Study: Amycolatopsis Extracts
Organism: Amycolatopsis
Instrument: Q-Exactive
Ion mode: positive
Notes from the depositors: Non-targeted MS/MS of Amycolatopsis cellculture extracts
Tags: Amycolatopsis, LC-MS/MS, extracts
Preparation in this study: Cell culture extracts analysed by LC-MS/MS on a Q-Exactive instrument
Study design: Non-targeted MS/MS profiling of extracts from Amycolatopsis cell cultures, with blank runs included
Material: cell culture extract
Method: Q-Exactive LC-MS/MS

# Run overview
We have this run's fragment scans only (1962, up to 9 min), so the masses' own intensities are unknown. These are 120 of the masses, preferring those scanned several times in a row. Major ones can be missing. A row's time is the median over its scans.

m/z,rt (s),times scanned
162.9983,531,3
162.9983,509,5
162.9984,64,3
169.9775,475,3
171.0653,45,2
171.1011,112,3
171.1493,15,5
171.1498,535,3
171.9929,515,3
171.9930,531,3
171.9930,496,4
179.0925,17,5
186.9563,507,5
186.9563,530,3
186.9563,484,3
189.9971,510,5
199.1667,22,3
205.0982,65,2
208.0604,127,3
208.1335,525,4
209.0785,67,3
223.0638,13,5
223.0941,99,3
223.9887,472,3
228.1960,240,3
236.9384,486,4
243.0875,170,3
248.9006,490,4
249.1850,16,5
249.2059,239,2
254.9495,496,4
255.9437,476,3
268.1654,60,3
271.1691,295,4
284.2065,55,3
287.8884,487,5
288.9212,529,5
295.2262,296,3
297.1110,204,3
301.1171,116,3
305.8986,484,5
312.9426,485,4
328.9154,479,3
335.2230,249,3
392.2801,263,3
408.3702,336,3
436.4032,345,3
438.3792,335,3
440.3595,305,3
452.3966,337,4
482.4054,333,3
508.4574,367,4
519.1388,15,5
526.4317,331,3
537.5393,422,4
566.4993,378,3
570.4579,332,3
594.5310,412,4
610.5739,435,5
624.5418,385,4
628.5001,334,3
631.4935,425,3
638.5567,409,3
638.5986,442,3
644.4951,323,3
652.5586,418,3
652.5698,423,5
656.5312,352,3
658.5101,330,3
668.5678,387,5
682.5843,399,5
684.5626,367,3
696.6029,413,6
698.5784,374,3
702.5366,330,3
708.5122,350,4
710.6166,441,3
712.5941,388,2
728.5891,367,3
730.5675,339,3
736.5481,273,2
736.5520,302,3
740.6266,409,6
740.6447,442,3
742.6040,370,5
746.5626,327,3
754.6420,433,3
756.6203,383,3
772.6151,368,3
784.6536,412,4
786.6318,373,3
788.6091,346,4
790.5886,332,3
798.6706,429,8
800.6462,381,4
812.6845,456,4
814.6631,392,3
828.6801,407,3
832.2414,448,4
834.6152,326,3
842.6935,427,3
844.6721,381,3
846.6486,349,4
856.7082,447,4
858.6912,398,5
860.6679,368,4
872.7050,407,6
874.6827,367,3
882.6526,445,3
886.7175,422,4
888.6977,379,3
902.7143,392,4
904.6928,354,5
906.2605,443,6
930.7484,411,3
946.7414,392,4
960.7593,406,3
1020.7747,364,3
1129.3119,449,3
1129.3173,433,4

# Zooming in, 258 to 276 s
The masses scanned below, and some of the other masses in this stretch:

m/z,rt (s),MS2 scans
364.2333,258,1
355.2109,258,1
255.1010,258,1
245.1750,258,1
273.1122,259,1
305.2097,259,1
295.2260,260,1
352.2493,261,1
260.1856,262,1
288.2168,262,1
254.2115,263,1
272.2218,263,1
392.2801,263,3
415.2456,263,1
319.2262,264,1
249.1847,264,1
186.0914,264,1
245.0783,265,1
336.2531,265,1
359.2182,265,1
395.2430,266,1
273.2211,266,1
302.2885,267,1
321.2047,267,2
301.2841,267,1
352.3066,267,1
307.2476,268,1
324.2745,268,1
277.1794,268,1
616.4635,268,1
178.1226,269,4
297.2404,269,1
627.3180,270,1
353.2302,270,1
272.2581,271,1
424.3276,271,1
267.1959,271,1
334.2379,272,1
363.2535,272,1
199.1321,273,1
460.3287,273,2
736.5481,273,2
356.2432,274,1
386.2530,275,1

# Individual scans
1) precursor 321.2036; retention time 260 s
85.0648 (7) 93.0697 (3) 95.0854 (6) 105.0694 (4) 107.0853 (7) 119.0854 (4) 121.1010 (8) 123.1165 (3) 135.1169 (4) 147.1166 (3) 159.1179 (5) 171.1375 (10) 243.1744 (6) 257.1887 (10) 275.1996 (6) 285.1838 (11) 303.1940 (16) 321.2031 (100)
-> Tentative composition C17H30NaO4+. This ion alone may not settle the call. (p = 0.59).
Fragment ions:
85.0648 = C5H9O+
93.0697 = C7H9+
95.0854 = C7H11+
105.0694 = C8H9+
107.0853 = C8H11+
119.0854 = C9H11+
121.1010 = C9H13+
123.1165 = C9H15+
135.1169 = C10H15+
147.1166 = C11H15+
159.1179 = C12H15+
171.1375 = C10H19O2+
243.1744 = C17H23O+
257.1887 = C16H26NaO+ (loss of CH2O2 + H2O)
275.1996 = C16H28NaO2+ (loss of CH2O2)
303.1940 = C17H28NaO3+ (loss of H2O)
321.2031 = C17H30NaO4+ (precursor)

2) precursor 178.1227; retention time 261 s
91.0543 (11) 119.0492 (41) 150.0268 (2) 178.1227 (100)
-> Composition C11H16NO+; not identified further. (p = 0.99).
Fragment ions:
91.0543 = C7H7+ (loss of C4H9NO)
119.0492 = C8H7O+ (loss of C3H9N)
178.1227 = C11H16NO+ (precursor)

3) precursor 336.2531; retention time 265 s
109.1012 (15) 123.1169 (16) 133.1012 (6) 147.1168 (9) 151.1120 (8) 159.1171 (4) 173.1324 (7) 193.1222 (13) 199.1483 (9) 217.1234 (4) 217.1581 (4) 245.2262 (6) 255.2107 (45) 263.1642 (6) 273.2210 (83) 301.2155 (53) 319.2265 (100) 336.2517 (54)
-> Composition C20H34NO3+; not identified further. (p = 1.00). Class: Prenol lipids.
Fragment ions:
109.1012 = C8H13+
123.1169 = C9H15+
133.1012 = C10H13+
147.1168 = C11H15+
151.1120 = C10H15O+
159.1171 = C12H15+
173.1324 = C13H17+
193.1222 = C12H17O2+
245.2262 = C18H29+ (loss of C2H5NO3)
255.2107 = C19H27+
263.1642 = C16H23O3+ (loss of C4H11N)
273.2210 = C19H29O+ (loss of CH5NO2)
301.2155 = C20H29O2+ (loss of H2O + NH3)
319.2265 = C20H31O3+ (loss of NH3)
336.2517 = C20H34NO3+ (precursor)

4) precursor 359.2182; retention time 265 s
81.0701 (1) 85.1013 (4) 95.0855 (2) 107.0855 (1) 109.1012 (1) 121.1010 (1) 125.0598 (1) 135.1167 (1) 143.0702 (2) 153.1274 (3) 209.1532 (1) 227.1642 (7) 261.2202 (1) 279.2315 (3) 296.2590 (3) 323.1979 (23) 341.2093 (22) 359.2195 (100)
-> C20H32NaO4+; most likely C20H32O4 as [M+Na]+. No structure assigned. (p = 0.74).
Fragment ions:
81.0701 = C6H9+
85.1013 = C6H13+
95.0855 = C7H11+
107.0855 = C8H11+
109.1012 = C8H13+
121.1010 = C9H13+
125.0598 = C7H9O2+
135.1167 = C10H15+
143.0702 = C7H11O3+
153.1274 = C10H17O+
209.1532 = C13H21O2+
227.1642 = C13H23O3+
341.2093 = C20H30NaO3+ (loss of H2O)
359.2195 = C20H32NaO4+ (precursor)
Ranked candidates for C20H32O4 [M+Na]+:
Prostaglandin A1, CCCCCC(O)C=CC1C=CC(=O)C1CCCCCCC(=O)O (7%)
PGB1, CCCCCC(O)C=CC1=C(CCCCCCC(=O)O)C(=O)CC1 (3%)
something else (90%)

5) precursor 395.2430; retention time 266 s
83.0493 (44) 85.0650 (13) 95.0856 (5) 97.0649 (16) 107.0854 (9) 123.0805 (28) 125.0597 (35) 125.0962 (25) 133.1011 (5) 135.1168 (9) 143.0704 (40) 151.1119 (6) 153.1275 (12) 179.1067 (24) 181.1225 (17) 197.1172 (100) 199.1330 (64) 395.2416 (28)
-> C22H35O6+; most likely C22H34O6 as [M+H]+. No structure assigned. (p = 0.92).
Fragment ions:
83.0493 = C5H7O+
85.0650 = C5H9O+
95.0856 = C7H11+
97.0649 = C6H9O+
107.0854 = C8H11+
123.0805 = C8H11O+
125.0597 = C7H9O2+
125.0962 = C8H13O+
133.1011 = C10H13+
135.1168 = C10H15+
143.0704 = C7H11O3+
151.1119 = C10H15O+
153.1275 = C10H17O+
179.1067 = C11H15O2+
181.1225 = C11H17O2+
197.1172 = C11H17O3+
199.1330 = C11H19O3+
395.2416 = C22H35O6+ (precursor)
Ranked candidates for C22H34O6 [M+H]+:
CCC1CC2CCC(O2)C(C)C(=O)OC(CC)CC2C=CC(O2)C(C)C(=O)O1 (in silico) (13%)
something else (87%)

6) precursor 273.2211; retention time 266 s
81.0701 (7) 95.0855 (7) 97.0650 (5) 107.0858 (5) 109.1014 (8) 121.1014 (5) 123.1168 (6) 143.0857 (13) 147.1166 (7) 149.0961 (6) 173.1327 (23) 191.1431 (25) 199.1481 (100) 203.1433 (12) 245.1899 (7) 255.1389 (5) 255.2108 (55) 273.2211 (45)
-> Composition C19H29O+; not identified further. (p = 1.00).
Fragment ions:
81.0701 = C6H9+
95.0855 = C7H11+
97.0650 = C6H9O+
107.0858 = C8H11+
109.1014 = C8H13+
121.1014 = C9H13+
123.1168 = C9H15+
143.0857 = C11H11+
147.1166 = C11H15+
149.0961 = C10H13O+
173.1327 = C13H17+
191.1431 = C13H19O+ (loss of C6H10)
199.1481 = C15H19+ (loss of C4H10O)
203.1433 = C14H19O+ (loss of C5H10)
245.1899 = C17H25O+ (loss of C2H4)
255.2108 = C19H27+ (loss of H2O)
273.2211 = C19H29O+ (precursor)

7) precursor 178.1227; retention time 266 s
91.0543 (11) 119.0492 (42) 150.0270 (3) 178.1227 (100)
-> Composition C11H16NO+; not identified further. (p = 1.00).
Fragment ions:
91.0543 = C7H7+ (loss of C4H9NO)
119.0492 = C8H7O+ (loss of C3H9N)
178.1227 = C11H16NO+ (precursor)
Ranked candidates for C11H16NO [M]+:
trimethyl(phenacyl)azanium, C[N+](C)(C)CC(=O)c1ccccc1 (31%)
something else (69%)

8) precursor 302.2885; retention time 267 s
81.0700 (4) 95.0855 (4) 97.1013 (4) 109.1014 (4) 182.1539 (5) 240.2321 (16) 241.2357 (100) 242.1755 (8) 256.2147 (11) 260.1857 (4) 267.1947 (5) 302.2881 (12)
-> Composition C17H37N2O2+; not identified further. What was isolated is the M+1 isotope of that ion.

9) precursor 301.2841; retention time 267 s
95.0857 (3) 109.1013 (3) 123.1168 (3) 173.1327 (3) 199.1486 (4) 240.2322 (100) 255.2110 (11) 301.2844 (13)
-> C17H37N2O2+; most likely C17H36N2O2 as [M+H]+. No structure assigned. (p = 0.91).
Fragment ions:
240.2322 = C15H30NO+ (loss of C2H7NO)
301.2844 = C17H37N2O2+ (precursor)
Ranked candidates for C17H36N2O2 [M+H]+:
lauramidopropyl dimethylamine oxide, CCCCCCCCCCCC(=O)NCCC[N+](C)(C)[O-] (38%)
something else (62%)

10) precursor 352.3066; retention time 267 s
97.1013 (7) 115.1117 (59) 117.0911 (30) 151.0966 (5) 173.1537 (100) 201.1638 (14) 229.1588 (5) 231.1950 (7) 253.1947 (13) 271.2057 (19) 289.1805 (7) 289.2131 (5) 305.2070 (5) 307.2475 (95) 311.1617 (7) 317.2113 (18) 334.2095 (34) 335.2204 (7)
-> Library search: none. Formula: undetermined. Mass differences fit C2H7N to 307.2475. Small ions: 97.1013 C7H13+.

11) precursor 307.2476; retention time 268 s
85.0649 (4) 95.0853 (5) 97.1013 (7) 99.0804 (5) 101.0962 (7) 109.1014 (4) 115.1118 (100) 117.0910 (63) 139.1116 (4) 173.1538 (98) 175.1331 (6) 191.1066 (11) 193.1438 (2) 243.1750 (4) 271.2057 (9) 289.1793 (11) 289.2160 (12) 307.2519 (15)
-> C16H35O5+; most likely C16H34O5 as [M+H]+. No structure assigned. (p = 0.98). Class: Organooxygen compounds.
Fragment ions:
85.0649 = C5H9O+
95.0853 = C7H11+
97.1013 = C7H13+
99.0804 = C6H11O+
101.0962 = C6H13O+
115.1118 = C7H15O+
117.0910 = C6H13O2+
139.1116 = C9H15O+
173.1538 = C10H21O2+
175.1331 = C9H19O3+

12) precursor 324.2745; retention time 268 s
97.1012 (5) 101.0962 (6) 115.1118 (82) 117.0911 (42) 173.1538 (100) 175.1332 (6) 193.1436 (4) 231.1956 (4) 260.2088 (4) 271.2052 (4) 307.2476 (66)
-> Elutes with scan 11, and the two masses fit one molecule, C16H34O5, as [M+H]+ there and [M+NH4]+ here. So this ion is probably C16H38NO5+.
Fragment ions:
97.1012 = C7H13+
101.0962 = C6H13O+
115.1118 = C7H15O+
117.0911 = C6H13O2+
173.1538 = C10H21O2+
175.1332 = C9H19O3+
231.1956 = C13H27O3+
307.2476 = C16H35O5+ (loss of NH3)
Ranked candidates for C16H34O5 [M+NH4]+:
CCCCOCC(C)OCC(C)OCC(C)OCC(C)O (45%)
3-[3-[3-(3-butoxypropoxy)propoxy]propoxy]propan-1-ol, CCCCOCCCOCCCOCCCOCCCO (16%)
2-[2-[2-(2-butoxypropoxy)propoxy]propoxy]propan-1-ol, CCCCOC(C)COC(C)COC(C)COC(C)CO (4%)
something else (35%)

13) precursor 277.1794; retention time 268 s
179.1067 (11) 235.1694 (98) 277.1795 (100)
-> C17H25O3+; most likely C17H24O3 as [M+H]+. No structure assigned. (p = 0.74).
Fragment ions:
179.1067 = C11H15O2+ (loss of C6H10O)
235.1694 = C15H23O2+ (loss of C2H2O)
277.1795 = C17H25O3+ (precursor)
Ranked candidates for C17H24O3 [M+H]+:
(3,6-ditert-butyl-2-formylphenyl) acetate, CC(=O)Oc1c(C(C)(C)C)ccc(C(C)(C)C)c1C=O (9%)
(2,6-ditert-butyl-4-formylphenyl) acetate, CC(=O)Oc1c(C(C)(C)C)cc(C=O)cc1C(C)(C)C (4%)
CC(=O)OC=C1C=C(C(C)(C)C)C(=O)C(C(C)(C)C)=C1 (3%)
something else (84%)

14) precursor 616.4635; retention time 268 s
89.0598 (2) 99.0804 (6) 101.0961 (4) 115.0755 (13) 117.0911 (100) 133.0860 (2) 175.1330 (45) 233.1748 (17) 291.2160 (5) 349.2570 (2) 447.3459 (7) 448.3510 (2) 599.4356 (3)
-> PPG (10), CC(O)COC(C)COC(C)COC(C)COC(C)COC(C)COC(C)COC(C)COC(C)COC(C)CO or a close isomer (C30H62O11, [M+NH4]+). (p = 0.95). Class: Organooxygen compounds.
Fragment ions:
99.0804 = C6H11O+
115.0755 = C6H11O2+
117.0911 = C6H13O2+
175.1330 = C9H19O3+
233.1748 = C12H25O4+
291.2160 = C15H31O5+
Ranked candidates for C30H62O11 [M+NH4]+:
PPG (10), CC(O)COC(C)COC(C)COC(C)COC(C)COC(C)COC(C)COC(C)COC(C)COC(C)CO (48%)
CC(O)COC(C)COC(C)COC(C)COC(C)COCC(C)OCC(C)OCC(C)OCC(C)OCC(C)O (10%)
something else (42%)

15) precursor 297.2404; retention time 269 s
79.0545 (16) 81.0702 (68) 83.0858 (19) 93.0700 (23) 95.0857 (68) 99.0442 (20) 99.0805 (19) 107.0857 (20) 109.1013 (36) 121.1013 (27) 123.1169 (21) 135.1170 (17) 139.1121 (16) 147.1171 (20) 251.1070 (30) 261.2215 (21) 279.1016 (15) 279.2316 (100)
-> Composition C18H33O3+; not identified further. (p = 1.00).
Fragment ions:
79.0545 = C6H7+
81.0702 = C6H9+
83.0858 = C6H11+
93.0700 = C7H9+
95.0857 = C7H11+
99.0442 = C5H7O2+
99.0805 = C6H11O+
107.0857 = C8H11+
109.1013 = C8H13+
121.1013 = C9H13+
123.1169 = C9H15+
135.1170 = C10H15+
139.1121 = C9H15O+
147.1171 = C11H15+
261.2215 = C18H29O+ (loss of 2 H2O)
279.2316 = C18H31O2+ (loss of H2O)

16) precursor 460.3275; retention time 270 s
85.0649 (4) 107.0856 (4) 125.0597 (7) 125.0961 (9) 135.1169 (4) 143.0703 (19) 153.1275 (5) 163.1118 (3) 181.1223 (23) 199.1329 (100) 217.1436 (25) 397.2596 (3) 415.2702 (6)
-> C24H46NO7+; most likely C24H42O7 as [M+NH4]+. No structure assigned. (p = 0.97). Class: Carboxylic acids and derivatives.
Fragment ions:
125.0597 = C7H9O2+
125.0961 = C8H13O+
135.1169 = C10H15+
143.0703 = C7H11O3+
153.1275 = C10H17O+
181.1223 = C11H17O2+
199.1329 = C11H19O3+
217.1436 = C11H21O4+
415.2702 = C22H39O7+ (loss of C2H7N)
Ranked candidates for C24H42O7 [M+NH4]+:
ethyl homononactyl homononactate, CCOC(=O)C(C)C1CCC(CC(CC)OC(=O)C(C)C2CCC(CC(O)CC)O2)O1 (41%)
something else (59%)

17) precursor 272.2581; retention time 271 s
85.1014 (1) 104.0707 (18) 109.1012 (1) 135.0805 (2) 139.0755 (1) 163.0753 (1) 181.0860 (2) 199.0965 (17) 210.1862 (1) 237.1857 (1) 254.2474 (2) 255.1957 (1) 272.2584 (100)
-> C16H34NO2+; most likely C16H33NO2 as [M+H]+. No structure assigned.

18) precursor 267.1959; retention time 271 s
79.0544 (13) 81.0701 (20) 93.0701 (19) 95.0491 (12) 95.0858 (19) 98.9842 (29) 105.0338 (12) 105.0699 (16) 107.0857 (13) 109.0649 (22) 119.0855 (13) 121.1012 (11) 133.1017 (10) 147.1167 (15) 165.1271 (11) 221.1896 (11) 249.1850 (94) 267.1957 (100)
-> Composition C16H27O3+; not identified further. (p = 1.00).
Fragment ions:
79.0544 = C6H7+
81.0701 = C6H9+
93.0701 = C7H9+
95.0491 = C6H7O+
95.0858 = C7H11+
105.0338 = C7H5O+
105.0699 = C8H9+
107.0857 = C8H11+
109.0649 = C7H9O+
119.0855 = C9H11+
121.1012 = C9H13+
133.1017 = C10H13+
147.1167 = C11H15+
165.1271 = C11H17O+
221.1896 = C15H25O+ (loss of CH2O2)
249.1850 = C16H25O2+ (loss of H2O)
267.1957 = C16H27O3+ (precursor)

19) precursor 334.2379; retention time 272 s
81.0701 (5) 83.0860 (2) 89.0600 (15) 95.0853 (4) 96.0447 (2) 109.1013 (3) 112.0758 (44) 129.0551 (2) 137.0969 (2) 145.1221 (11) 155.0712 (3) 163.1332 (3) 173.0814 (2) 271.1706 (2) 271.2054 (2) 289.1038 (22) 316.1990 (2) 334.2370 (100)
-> C20H32NO3+; most likely C20H31NO3 as [M+H]+. No structure assigned. (p = 0.78).
Fragment ions:
81.0701 = C6H9+
83.0860 = C6H11+
95.0853 = C7H11+
96.0447 = C5H6NO+
109.1013 = C8H13+
112.0758 = C6H10NO+
129.0551 = C6H9O3+
137.0969 = C9H13O+
145.1221 = C8H17O2+
155.0712 = C8H11O3+
163.1332 = C8H19O3+
271.1706 = C18H23O2+
271.2054 = C19H27O+ (loss of CH5NO2)
334.2370 = C20H32NO3+ (precursor)

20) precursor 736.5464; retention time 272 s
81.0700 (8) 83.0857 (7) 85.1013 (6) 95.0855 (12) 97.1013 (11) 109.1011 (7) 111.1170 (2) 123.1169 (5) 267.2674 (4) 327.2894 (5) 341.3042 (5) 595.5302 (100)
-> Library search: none. Formula candidates: C39H79NO9P+ 0.49. Mass differences fit C2H8NO4P to 595.5302. Small ions: 109.1011 C8H13+, 97.1013 C7H13+, 95.0855 C7H11+, 85.1013 C6H13+, 83.0857 C6H11+, 81.0700 C6H9+.

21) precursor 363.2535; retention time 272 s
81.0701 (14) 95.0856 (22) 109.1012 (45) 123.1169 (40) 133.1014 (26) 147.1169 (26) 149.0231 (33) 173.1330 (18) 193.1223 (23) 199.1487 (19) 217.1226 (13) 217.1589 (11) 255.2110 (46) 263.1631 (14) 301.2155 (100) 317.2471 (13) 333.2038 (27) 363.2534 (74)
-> Composition C22H35O4+; not identified further. (p = 0.98).
Fragment ions:
81.0701 = C6H9+
95.0856 = C7H11+
109.1012 = C8H13+
123.1169 = C9H15+
133.1014 = C10H13+
147.1169 = C11H15+
149.0231 = C8H5O3+
173.1330 = C13H17+
193.1223 = C12H17O2+
199.1487 = C15H19+
217.1226 = C14H17O2+
217.1589 = C15H21O+
255.2110 = C19H27+
263.1631 = C16H23O3+
301.2155 = C20H29O2+ (loss of C2H6O2)
317.2471 = C21H33O2+ (loss of CH2O2)
363.2534 = C22H35O4+ (precursor)

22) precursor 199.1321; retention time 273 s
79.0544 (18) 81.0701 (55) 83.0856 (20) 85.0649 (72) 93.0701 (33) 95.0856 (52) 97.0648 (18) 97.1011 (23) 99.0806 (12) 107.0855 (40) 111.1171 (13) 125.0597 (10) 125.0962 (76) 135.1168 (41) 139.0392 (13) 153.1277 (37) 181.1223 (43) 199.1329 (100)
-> Composition C11H19O3+; not identified further. (p = 1.00).
Fragment ions:
79.0544 = C6H7+
81.0701 = C6H9+
83.0856 = C6H11+
85.0649 = C5H9O+
93.0701 = C7H9+
95.0856 = C7H11+
97.0648 = C6H9O+
97.1011 = C7H13+
99.0806 = C6H11O+
107.0855 = C8H11+ (loss of C3H8O3)
111.1171 = C8H15+ (loss of C3H4O3)
125.0597 = C7H9O2+ (loss of C4H10O)
125.0962 = C8H13O+ (loss of C3H6O2)
135.1168 = C10H15+ (loss of CH2O2 + H2O)
153.1277 = C10H17O+ (loss of CH2O2)
181.1223 = C11H17O2+ (loss of H2O)
199.1329 = C11H19O3+ (precursor)

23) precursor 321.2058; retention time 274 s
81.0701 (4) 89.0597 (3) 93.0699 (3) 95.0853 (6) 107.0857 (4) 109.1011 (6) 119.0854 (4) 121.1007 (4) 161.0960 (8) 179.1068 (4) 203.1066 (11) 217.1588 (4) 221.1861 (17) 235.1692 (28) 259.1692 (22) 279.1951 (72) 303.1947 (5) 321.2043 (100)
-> C19H29O4+; most likely C19H28O4 as [M+H]+. No structure assigned. (p = 0.92).
Fragment ions:
81.0701 = C6H9+
93.0699 = C7H9+
95.0853 = C7H11+
107.0857 = C8H11+
109.1011 = C8H13+
119.0854 = C9H11+
121.1007 = C9H13+
161.0960 = C11H13O+
179.1068 = C11H15O2+
203.1066 = C13H15O2+
217.1588 = C15H21O+
235.1692 = C15H23O2+ (loss of C4H6O2)
259.1692 = C17H23O2+ (loss of C2H6O2)
279.1951 = C17H27O3+ (loss of C2H2O)
303.1947 = C19H27O3+ (loss of H2O)
321.2043 = C19H29O4+ (precursor)

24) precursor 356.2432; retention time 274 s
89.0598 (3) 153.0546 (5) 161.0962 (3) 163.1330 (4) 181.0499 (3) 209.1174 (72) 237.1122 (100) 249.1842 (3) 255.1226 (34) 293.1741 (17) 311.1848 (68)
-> C19H34NO5+; most likely C19H30O5 as [M+NH4]+. No structure assigned. (p = 0.87).
Fragment ions:
153.0546 = C8H9O3+
163.1330 = C8H19O3+
209.1174 = C12H17O3+
255.1226 = C13H19O5+
293.1741 = C17H25O4+
311.1848 = C17H27O5+ (loss of C2H7N)

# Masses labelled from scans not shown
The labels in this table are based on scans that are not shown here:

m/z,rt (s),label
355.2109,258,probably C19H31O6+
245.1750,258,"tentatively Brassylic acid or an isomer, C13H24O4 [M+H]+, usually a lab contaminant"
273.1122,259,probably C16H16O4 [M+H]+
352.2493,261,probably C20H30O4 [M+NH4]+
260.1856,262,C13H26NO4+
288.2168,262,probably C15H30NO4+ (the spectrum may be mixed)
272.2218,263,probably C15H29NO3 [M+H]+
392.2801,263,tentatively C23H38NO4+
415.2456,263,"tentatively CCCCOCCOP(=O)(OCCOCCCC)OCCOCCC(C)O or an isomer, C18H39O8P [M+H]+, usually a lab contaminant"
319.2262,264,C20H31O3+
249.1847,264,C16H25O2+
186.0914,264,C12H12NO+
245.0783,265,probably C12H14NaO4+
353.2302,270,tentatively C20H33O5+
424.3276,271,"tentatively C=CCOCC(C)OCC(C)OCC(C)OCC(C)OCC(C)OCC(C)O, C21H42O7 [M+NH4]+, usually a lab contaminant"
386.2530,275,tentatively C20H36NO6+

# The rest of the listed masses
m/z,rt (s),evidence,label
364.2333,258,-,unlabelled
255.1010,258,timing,probably [M+H-H2O]+ of the molecule that gives 273.1122 (C16H16O4)
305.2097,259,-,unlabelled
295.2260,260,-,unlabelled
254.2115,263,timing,probably [M+H-H2O]+ of the molecule that gives 272.2218 (C15H29NO3)
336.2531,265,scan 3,C20H34NO3+
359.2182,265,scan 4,probably C20H32O4 [M+Na]+
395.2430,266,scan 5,probably C22H34O6 [M+H]+
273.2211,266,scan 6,C19H29O+
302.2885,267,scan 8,perhaps an isotope peak of C17H37N2O2+
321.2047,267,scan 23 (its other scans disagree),probably C19H28O4 [M+H]+
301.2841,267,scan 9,probably C17H36N2O2 [M+H]+
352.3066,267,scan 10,unlabelled
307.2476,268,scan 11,probably C16H34O5 [M+H]+
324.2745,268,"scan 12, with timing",probably [M+NH4]+ of the molecule that gives 307.2476 (C16H34O5)
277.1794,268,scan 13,probably C17H24O3 [M+H]+
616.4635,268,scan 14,"PPG (10) or an isomer, C30H62O11 [M+NH4]+, usually a lab contaminant"
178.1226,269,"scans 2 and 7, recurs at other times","C11H16NO+ (perhaps background, or a peak's tail)"
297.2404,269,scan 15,C18H33O3+
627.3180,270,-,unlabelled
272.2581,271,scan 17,probably C16H33NO2 [M+H]+
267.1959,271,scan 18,C16H27O3+
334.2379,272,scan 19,probably C20H31NO3 [M+H]+
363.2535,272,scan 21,C22H35O4+
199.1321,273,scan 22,C11H19O3+
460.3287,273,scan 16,probably C24H42O7 [M+NH4]+
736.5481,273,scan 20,unlabelled
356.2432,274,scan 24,probably C19H30O5 [M+NH4]+

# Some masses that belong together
- At 259 s, 2 masses probably come from one molecule, C16H16O4: 273.1122 [M+H]+ and 255.1010 [M+H-H2O]+.
- At 263 s, 2 masses probably come from one molecule, C15H29NO3: 272.2218 [M+H]+ and 254.2115 [M+H-H2O]+.
- At 268 s, 2 masses probably come from one molecule, C16H34O5: 307.2476 [M+H]+ and 324.2745 [M+NH4]+.